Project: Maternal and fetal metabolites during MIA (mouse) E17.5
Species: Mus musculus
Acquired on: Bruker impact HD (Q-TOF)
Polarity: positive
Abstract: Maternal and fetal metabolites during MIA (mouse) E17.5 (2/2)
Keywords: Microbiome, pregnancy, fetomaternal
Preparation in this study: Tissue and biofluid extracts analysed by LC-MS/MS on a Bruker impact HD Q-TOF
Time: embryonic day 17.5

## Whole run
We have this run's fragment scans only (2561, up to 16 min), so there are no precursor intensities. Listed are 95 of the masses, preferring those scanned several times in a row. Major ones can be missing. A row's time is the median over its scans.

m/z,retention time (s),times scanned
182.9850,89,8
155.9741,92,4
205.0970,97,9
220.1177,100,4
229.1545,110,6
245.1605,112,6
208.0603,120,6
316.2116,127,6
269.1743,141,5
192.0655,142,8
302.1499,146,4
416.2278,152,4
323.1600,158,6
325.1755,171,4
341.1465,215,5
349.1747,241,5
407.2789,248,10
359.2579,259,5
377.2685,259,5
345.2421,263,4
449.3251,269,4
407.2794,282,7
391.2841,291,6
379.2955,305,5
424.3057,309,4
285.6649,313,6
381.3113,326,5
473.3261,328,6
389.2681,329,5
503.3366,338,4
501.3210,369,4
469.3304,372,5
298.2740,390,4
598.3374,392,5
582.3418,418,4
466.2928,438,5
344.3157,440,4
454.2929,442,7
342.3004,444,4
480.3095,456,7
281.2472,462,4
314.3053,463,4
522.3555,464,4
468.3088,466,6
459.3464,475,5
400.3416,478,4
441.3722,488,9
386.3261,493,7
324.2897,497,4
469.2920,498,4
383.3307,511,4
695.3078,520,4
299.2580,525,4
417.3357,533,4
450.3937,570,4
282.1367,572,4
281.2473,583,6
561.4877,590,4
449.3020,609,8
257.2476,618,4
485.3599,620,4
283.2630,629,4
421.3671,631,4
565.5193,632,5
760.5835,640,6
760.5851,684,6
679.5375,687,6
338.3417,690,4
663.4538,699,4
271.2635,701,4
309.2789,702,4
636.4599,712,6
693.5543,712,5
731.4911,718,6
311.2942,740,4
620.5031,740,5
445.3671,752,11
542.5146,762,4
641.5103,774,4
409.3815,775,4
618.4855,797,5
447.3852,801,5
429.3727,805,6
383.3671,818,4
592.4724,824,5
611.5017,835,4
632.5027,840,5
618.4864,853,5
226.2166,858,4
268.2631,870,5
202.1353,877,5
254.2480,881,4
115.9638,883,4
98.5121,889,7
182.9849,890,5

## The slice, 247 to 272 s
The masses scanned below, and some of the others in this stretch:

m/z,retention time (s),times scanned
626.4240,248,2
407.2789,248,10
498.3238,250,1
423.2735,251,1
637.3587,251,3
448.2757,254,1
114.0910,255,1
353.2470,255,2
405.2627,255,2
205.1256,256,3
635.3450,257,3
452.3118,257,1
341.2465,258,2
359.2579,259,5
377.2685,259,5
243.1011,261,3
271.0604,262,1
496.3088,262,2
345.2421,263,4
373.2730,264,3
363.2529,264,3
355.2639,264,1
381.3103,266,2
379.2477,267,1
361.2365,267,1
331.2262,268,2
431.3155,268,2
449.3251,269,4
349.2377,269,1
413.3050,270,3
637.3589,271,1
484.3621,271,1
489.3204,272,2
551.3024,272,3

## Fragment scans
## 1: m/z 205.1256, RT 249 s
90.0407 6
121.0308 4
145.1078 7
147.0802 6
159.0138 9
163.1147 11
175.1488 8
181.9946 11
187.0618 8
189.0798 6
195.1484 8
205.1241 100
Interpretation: Ion C10H21O2S+, likely [M+H]+ of C10H20O2S; structure open.

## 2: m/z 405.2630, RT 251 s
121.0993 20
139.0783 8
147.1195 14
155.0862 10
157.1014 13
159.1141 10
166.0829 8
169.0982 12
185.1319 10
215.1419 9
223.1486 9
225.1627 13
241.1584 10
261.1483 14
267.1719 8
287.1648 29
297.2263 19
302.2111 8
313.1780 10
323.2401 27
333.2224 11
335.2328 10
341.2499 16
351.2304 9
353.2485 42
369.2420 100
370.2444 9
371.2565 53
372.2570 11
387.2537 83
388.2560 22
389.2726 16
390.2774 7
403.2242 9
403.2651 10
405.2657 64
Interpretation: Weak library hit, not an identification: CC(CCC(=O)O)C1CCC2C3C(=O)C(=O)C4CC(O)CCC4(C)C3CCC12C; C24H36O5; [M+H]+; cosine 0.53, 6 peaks. Formula candidates: C24H37O5+ 0.90. Top candidate: [M+H]+ of C24H36O5. Under C24H37O5+: assigned ions: 387.2537 C24H35O4+, 369.2420 C24H33O3+, 351.2304 C24H31O2+, 287.1648 C18H23O3+, 261.1483 C16H21O3+, 241.1584 C17H21O+, 225.1627 C17H21+, 215.1419 C15H19O+, 185.1319 C14H17+, 157.1014 C12H13+, 155.0862 C12H11+. Precursor loses 2 H2O to 369.2420.

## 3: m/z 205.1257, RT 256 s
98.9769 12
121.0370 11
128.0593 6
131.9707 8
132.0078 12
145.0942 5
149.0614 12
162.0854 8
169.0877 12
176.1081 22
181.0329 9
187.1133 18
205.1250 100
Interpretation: Ion formula probably C10H21O2S+. This scan alone may not settle the call.

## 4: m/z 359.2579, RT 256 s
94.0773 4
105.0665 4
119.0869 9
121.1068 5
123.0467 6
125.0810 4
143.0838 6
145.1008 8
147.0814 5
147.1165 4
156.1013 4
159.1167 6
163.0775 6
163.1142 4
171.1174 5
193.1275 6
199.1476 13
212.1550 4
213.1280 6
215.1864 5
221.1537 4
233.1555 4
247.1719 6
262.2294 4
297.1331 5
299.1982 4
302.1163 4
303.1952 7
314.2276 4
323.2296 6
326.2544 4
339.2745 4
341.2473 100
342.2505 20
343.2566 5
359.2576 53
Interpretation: Ion C23H35O3+, likely [M+H]+ of C23H34O3; structure open. Estimated probability 0.80.
Fragment ions: 145.1008 C11H13+ | 159.1167 C12H15+ | 171.1174 C13H15+ | 199.1476 C15H19+ | 213.1280 C15H17O+ | 221.1537 C14H21O2+ | 303.1952 C19H27O3+ (C4H8 lost) | 341.2473 C23H33O2+ (H2O lost) | 359.2576 C23H35O3+ precursor

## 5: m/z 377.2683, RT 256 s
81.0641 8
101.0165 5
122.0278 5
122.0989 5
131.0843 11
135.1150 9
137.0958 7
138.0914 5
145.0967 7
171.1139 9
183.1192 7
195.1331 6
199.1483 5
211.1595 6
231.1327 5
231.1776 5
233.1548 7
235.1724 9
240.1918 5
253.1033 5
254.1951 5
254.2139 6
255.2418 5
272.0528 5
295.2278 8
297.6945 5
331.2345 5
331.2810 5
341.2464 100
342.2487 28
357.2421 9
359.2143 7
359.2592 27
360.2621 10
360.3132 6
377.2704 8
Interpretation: Ion C23H37O4+, likely [M+H]+ of C23H36O4; structure open. Estimated probability 0.85.
Fragment ions: 137.0958 C9H13O+ | 199.1483 C15H19+ | 341.2464 C23H33O2+ (2 H2O lost) | 377.2704 C23H37O4+ precursor

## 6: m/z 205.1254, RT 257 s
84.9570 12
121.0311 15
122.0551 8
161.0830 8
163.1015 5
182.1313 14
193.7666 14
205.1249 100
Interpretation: Ion formula probably C10H21O2S+.

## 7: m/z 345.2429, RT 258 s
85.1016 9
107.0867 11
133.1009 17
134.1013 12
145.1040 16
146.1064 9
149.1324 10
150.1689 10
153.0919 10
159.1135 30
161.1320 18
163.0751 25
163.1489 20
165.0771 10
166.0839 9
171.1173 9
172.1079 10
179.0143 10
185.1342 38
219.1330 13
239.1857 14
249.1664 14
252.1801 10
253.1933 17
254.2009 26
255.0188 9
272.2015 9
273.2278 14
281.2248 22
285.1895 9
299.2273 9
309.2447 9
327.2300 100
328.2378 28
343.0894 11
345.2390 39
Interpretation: The ion is C22H33O3+.

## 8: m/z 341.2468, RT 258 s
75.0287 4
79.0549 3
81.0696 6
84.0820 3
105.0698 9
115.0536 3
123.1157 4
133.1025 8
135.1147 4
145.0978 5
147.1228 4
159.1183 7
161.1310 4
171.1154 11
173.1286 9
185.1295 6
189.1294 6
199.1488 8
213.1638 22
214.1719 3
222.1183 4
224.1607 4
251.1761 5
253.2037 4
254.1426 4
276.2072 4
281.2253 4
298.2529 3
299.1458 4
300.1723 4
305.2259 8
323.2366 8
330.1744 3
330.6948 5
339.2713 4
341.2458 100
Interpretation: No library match. No confident formula. Precursor loses H2O to 323.2366, 2 H2O to 305.2259, C2H4O2 to 281.2253. Low-mass fragments fit 115.0536 C9H7+, 105.0698 C8H9+, 81.0696 C6H9+.

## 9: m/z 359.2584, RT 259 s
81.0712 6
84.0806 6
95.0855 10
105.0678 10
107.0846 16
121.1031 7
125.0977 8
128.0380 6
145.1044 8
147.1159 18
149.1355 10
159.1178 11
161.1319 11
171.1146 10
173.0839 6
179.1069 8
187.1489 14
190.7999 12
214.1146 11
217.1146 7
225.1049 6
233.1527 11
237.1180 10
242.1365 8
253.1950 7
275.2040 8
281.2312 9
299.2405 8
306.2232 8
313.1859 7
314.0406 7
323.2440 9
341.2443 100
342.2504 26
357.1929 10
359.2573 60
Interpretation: Appears at about the same time as scan 5, and together they fit one molecule, C23H36O4, as [M+H]+ there and [M+H-H2O]+ here. So this ion is probably C23H35O3+.

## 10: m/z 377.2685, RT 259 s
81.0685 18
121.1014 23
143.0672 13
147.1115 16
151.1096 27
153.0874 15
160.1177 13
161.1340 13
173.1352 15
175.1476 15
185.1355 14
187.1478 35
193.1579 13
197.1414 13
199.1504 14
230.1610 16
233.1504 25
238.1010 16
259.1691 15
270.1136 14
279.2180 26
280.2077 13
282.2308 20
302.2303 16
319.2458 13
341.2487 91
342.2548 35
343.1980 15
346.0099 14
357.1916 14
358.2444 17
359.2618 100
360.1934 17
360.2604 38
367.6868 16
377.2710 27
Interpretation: The ion is C23H37O4+. Some main peaks are unassigned, so the spectrum may be mixed.

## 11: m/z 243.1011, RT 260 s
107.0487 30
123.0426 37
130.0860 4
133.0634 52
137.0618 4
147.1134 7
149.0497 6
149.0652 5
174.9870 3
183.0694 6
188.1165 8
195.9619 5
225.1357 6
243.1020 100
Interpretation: The ion is C15H15O3+. This scan alone may not settle the call.

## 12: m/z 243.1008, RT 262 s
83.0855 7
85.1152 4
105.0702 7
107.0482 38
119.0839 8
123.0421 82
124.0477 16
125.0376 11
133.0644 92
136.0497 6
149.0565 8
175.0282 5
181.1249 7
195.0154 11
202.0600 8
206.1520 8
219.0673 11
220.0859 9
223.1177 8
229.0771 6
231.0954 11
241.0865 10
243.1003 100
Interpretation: The ion is C15H15O3+. This scan alone may not settle the call.

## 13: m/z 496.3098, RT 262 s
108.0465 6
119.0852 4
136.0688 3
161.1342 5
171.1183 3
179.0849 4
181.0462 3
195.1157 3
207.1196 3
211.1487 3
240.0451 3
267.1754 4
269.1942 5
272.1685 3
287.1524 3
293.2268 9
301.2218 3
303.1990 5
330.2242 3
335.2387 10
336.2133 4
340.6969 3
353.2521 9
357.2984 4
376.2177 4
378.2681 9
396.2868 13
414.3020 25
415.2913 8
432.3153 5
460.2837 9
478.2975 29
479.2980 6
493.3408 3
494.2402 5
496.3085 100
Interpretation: Ion formula probably C27H46NO5S+. Estimated probability 0.60.
Fragment ions: 119.0852 C9H11+ | 179.0849 C14H11+ | 195.1157 C15H15+ | 207.1196 C13H19S+ | 211.1487 C16H19+ | 272.1685 C14H26NO2S+ | 303.1990 C16H31O3S+ | 330.2242 C21H32NS+ | 357.2984 C21H41O4+ | 378.2681 C19H40NO4S+ | 396.2868 C23H40O5+• | 414.3020 C23H44NO3S+ (C4H2O2 lost) | 415.2913 C26H41NOS+• | 478.2975 C27H44NO4S+ (H2O lost) | 496.3085 C27H46NO5S+ precursor

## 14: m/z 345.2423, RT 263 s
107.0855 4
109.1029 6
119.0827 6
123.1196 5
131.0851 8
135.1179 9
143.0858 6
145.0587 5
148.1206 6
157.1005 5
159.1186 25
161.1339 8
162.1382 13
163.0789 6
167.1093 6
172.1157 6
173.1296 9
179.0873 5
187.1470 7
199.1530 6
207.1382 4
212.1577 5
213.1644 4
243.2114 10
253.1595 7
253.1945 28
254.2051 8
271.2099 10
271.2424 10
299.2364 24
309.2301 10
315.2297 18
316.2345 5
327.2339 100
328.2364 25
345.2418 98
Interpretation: The ion is C22H33O3+. This scan alone may not settle the call.

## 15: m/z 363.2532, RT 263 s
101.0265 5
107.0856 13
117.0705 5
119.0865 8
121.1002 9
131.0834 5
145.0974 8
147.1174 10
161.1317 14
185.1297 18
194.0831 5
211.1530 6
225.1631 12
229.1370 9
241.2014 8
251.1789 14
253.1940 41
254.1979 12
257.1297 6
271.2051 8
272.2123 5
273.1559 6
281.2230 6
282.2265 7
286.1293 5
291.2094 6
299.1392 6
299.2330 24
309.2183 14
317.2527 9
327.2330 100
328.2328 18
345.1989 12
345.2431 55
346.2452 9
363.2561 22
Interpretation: Ion C22H35O4+, likely [M+H]+ of C22H34O4; structure open.

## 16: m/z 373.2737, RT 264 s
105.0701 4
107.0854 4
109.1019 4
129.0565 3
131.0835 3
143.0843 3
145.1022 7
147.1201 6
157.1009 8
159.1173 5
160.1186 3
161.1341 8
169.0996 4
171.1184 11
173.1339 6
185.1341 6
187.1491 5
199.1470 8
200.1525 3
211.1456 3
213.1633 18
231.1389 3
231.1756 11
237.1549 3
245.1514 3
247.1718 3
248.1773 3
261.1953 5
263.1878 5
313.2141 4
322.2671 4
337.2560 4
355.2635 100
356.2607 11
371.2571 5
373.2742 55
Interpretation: The ion is C24H37O3+. Estimated probability 1.00.
Fragment ions: 105.0701 C8H9+ | 107.0854 C8H11+ | 109.1019 C8H13+ | 157.1009 C12H13+ | 159.1173 C12H15+ | 199.1470 C15H19+ | 213.1633 C16H21+ | 355.2635 C24H35O2+ (H2O lost) | 373.2742 C24H37O3+ precursor

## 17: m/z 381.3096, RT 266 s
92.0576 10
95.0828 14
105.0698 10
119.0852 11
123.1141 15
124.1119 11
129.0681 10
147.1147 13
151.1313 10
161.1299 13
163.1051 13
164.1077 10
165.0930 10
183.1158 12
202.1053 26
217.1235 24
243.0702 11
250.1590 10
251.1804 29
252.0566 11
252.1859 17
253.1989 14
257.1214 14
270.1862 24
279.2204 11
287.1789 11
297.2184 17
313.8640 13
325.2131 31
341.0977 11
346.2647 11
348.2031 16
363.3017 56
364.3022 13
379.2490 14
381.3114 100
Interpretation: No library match. No confident formula. Low-mass fragments fit 124.1119 C8H14N+, 119.0852 C9H11+, 105.0698 C8H9+.

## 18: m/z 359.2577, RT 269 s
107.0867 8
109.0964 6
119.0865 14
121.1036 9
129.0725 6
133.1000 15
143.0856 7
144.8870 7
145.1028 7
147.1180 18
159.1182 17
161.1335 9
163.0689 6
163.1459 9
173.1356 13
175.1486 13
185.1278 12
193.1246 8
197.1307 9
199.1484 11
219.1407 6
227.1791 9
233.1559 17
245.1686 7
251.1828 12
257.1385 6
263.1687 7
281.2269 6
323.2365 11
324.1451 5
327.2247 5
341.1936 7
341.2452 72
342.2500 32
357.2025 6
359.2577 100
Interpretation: This mass peaks at the same time as that of scan 5, and the two masses fit one molecule, C23H36O4, as [M+H]+ there and [M+H-H2O]+ here. That would make the ion C23H35O3+.

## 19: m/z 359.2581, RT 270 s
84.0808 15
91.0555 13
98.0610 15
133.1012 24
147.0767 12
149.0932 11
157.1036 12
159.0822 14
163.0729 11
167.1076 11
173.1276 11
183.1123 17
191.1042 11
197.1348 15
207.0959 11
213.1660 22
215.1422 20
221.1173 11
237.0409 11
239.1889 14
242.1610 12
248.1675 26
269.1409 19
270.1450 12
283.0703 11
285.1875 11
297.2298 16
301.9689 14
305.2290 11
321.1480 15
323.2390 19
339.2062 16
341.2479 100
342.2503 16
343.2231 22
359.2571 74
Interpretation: This mass peaks at the same time as that of scan 5, and together they fit one molecule, C23H36O4, as [M+H]+ there and [M+H-H2O]+ here. Without that clue: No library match. No confident formula. Precursor loses H2O to 341.2479. Low-mass fragments fit 147.0767 C5H11N2O3+, 133.1012 C10H13+, 84.0808 C5H10N+.

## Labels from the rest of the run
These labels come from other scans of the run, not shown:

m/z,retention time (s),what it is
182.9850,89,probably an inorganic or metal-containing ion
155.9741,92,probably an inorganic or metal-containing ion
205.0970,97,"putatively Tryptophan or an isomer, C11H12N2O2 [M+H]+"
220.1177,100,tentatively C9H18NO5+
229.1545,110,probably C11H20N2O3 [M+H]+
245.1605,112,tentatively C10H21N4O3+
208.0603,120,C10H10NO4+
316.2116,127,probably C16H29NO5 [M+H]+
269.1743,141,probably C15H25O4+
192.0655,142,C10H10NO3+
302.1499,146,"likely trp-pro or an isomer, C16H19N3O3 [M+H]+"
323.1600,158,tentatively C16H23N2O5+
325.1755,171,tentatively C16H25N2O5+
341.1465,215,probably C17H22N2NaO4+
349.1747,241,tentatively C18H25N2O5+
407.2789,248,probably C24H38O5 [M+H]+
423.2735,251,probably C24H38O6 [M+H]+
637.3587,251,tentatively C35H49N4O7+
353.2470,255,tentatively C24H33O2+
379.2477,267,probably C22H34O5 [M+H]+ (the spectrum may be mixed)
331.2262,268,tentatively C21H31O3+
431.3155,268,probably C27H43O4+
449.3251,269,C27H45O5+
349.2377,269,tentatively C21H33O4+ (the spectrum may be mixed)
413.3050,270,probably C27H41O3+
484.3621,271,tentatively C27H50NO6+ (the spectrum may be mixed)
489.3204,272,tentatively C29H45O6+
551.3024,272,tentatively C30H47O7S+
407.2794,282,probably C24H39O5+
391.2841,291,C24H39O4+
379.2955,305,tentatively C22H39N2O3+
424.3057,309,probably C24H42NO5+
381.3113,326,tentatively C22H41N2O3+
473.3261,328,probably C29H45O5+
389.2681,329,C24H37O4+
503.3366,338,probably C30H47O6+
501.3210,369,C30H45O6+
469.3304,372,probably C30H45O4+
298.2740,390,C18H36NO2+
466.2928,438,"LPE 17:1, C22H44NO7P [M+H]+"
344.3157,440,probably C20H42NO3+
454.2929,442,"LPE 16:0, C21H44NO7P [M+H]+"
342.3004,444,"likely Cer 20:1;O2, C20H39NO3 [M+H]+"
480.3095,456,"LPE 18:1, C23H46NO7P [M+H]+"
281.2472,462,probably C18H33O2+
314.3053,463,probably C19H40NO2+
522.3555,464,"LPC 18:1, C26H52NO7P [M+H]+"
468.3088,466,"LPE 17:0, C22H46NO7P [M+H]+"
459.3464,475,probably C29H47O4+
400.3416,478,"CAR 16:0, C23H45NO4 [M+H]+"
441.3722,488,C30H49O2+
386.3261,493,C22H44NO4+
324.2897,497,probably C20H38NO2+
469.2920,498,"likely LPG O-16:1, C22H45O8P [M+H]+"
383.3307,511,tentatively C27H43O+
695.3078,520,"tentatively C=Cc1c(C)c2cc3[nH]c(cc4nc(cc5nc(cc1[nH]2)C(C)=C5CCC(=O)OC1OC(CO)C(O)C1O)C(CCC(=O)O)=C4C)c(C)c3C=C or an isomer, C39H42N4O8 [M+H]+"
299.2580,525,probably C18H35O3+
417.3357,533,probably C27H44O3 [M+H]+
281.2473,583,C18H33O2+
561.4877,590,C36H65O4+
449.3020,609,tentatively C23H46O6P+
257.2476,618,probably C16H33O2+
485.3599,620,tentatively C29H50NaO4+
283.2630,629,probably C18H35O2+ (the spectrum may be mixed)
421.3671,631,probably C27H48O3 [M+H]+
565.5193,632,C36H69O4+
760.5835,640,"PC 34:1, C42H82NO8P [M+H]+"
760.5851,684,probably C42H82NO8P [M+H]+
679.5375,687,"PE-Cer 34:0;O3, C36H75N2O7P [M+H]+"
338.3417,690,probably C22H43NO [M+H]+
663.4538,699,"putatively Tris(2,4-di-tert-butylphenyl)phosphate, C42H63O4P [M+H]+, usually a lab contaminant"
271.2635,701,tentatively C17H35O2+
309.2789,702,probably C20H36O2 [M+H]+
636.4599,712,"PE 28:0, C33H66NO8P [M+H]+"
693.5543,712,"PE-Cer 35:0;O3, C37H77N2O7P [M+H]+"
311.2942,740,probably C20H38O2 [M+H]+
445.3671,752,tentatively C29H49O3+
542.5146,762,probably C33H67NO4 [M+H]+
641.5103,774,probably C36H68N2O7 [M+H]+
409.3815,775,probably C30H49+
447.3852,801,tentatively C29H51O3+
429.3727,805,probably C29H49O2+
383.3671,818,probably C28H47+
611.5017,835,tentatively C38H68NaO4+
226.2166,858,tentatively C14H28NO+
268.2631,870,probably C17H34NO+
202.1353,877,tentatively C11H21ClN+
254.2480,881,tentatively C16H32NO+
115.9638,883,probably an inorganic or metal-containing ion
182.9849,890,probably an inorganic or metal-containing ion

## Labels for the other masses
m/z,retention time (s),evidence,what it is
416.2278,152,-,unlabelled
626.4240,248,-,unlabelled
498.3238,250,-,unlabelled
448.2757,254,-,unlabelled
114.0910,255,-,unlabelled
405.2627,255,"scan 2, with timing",probably [M+H-H2O]+ of the molecule that gives 423.2735 (C24H38O6)
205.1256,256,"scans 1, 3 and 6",probably C10H20O2S [M+H]+
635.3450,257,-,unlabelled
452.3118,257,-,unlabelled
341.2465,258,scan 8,unlabelled
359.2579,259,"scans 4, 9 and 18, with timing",probably [M+H-H2O]+ of the molecule that gives 377.2685 (C23H36O4)
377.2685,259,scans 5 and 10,probably C23H36O4 [M+H]+
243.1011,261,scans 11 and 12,probably C15H15O3+
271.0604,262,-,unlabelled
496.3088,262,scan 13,tentatively C27H46NO5S+
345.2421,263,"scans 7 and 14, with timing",probably [M+H-H2O]+ of the molecule that gives 363.2529 (C22H34O4)
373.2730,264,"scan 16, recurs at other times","C24H37O3+ (perhaps background, or a peak's tail)"
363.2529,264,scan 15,probably C22H34O4 [M+H]+
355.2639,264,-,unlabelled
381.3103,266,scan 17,unlabelled
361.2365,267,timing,probably [M+H-H2O]+ of the molecule that gives 379.2477 (C22H34O5)
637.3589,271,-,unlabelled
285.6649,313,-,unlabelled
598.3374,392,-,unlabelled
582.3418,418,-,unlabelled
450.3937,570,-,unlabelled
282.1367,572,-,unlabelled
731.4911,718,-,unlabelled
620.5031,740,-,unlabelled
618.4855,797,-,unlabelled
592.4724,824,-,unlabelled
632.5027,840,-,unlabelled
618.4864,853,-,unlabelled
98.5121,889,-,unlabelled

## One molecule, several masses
- At 251 s, 2 masses probably come from one molecule, C24H38O6: 423.2735 [M+H]+ and 405.2627 [M+H-H2O]+.
- At 259 s, 2 masses probably come from one molecule, C23H36O4: 377.2685 [M+H]+ and 359.2579 [M+H-H2O]+.
- At 264 s, 2 masses probably come from one molecule, C22H34O4: 363.2529 [M+H]+ and 345.2421 [M+H-H2O]+.
- At 267 s, 2 masses probably come from one molecule, C22H34O5: 379.2477 [M+H]+ and 361.2365 [M+H-H2O]+.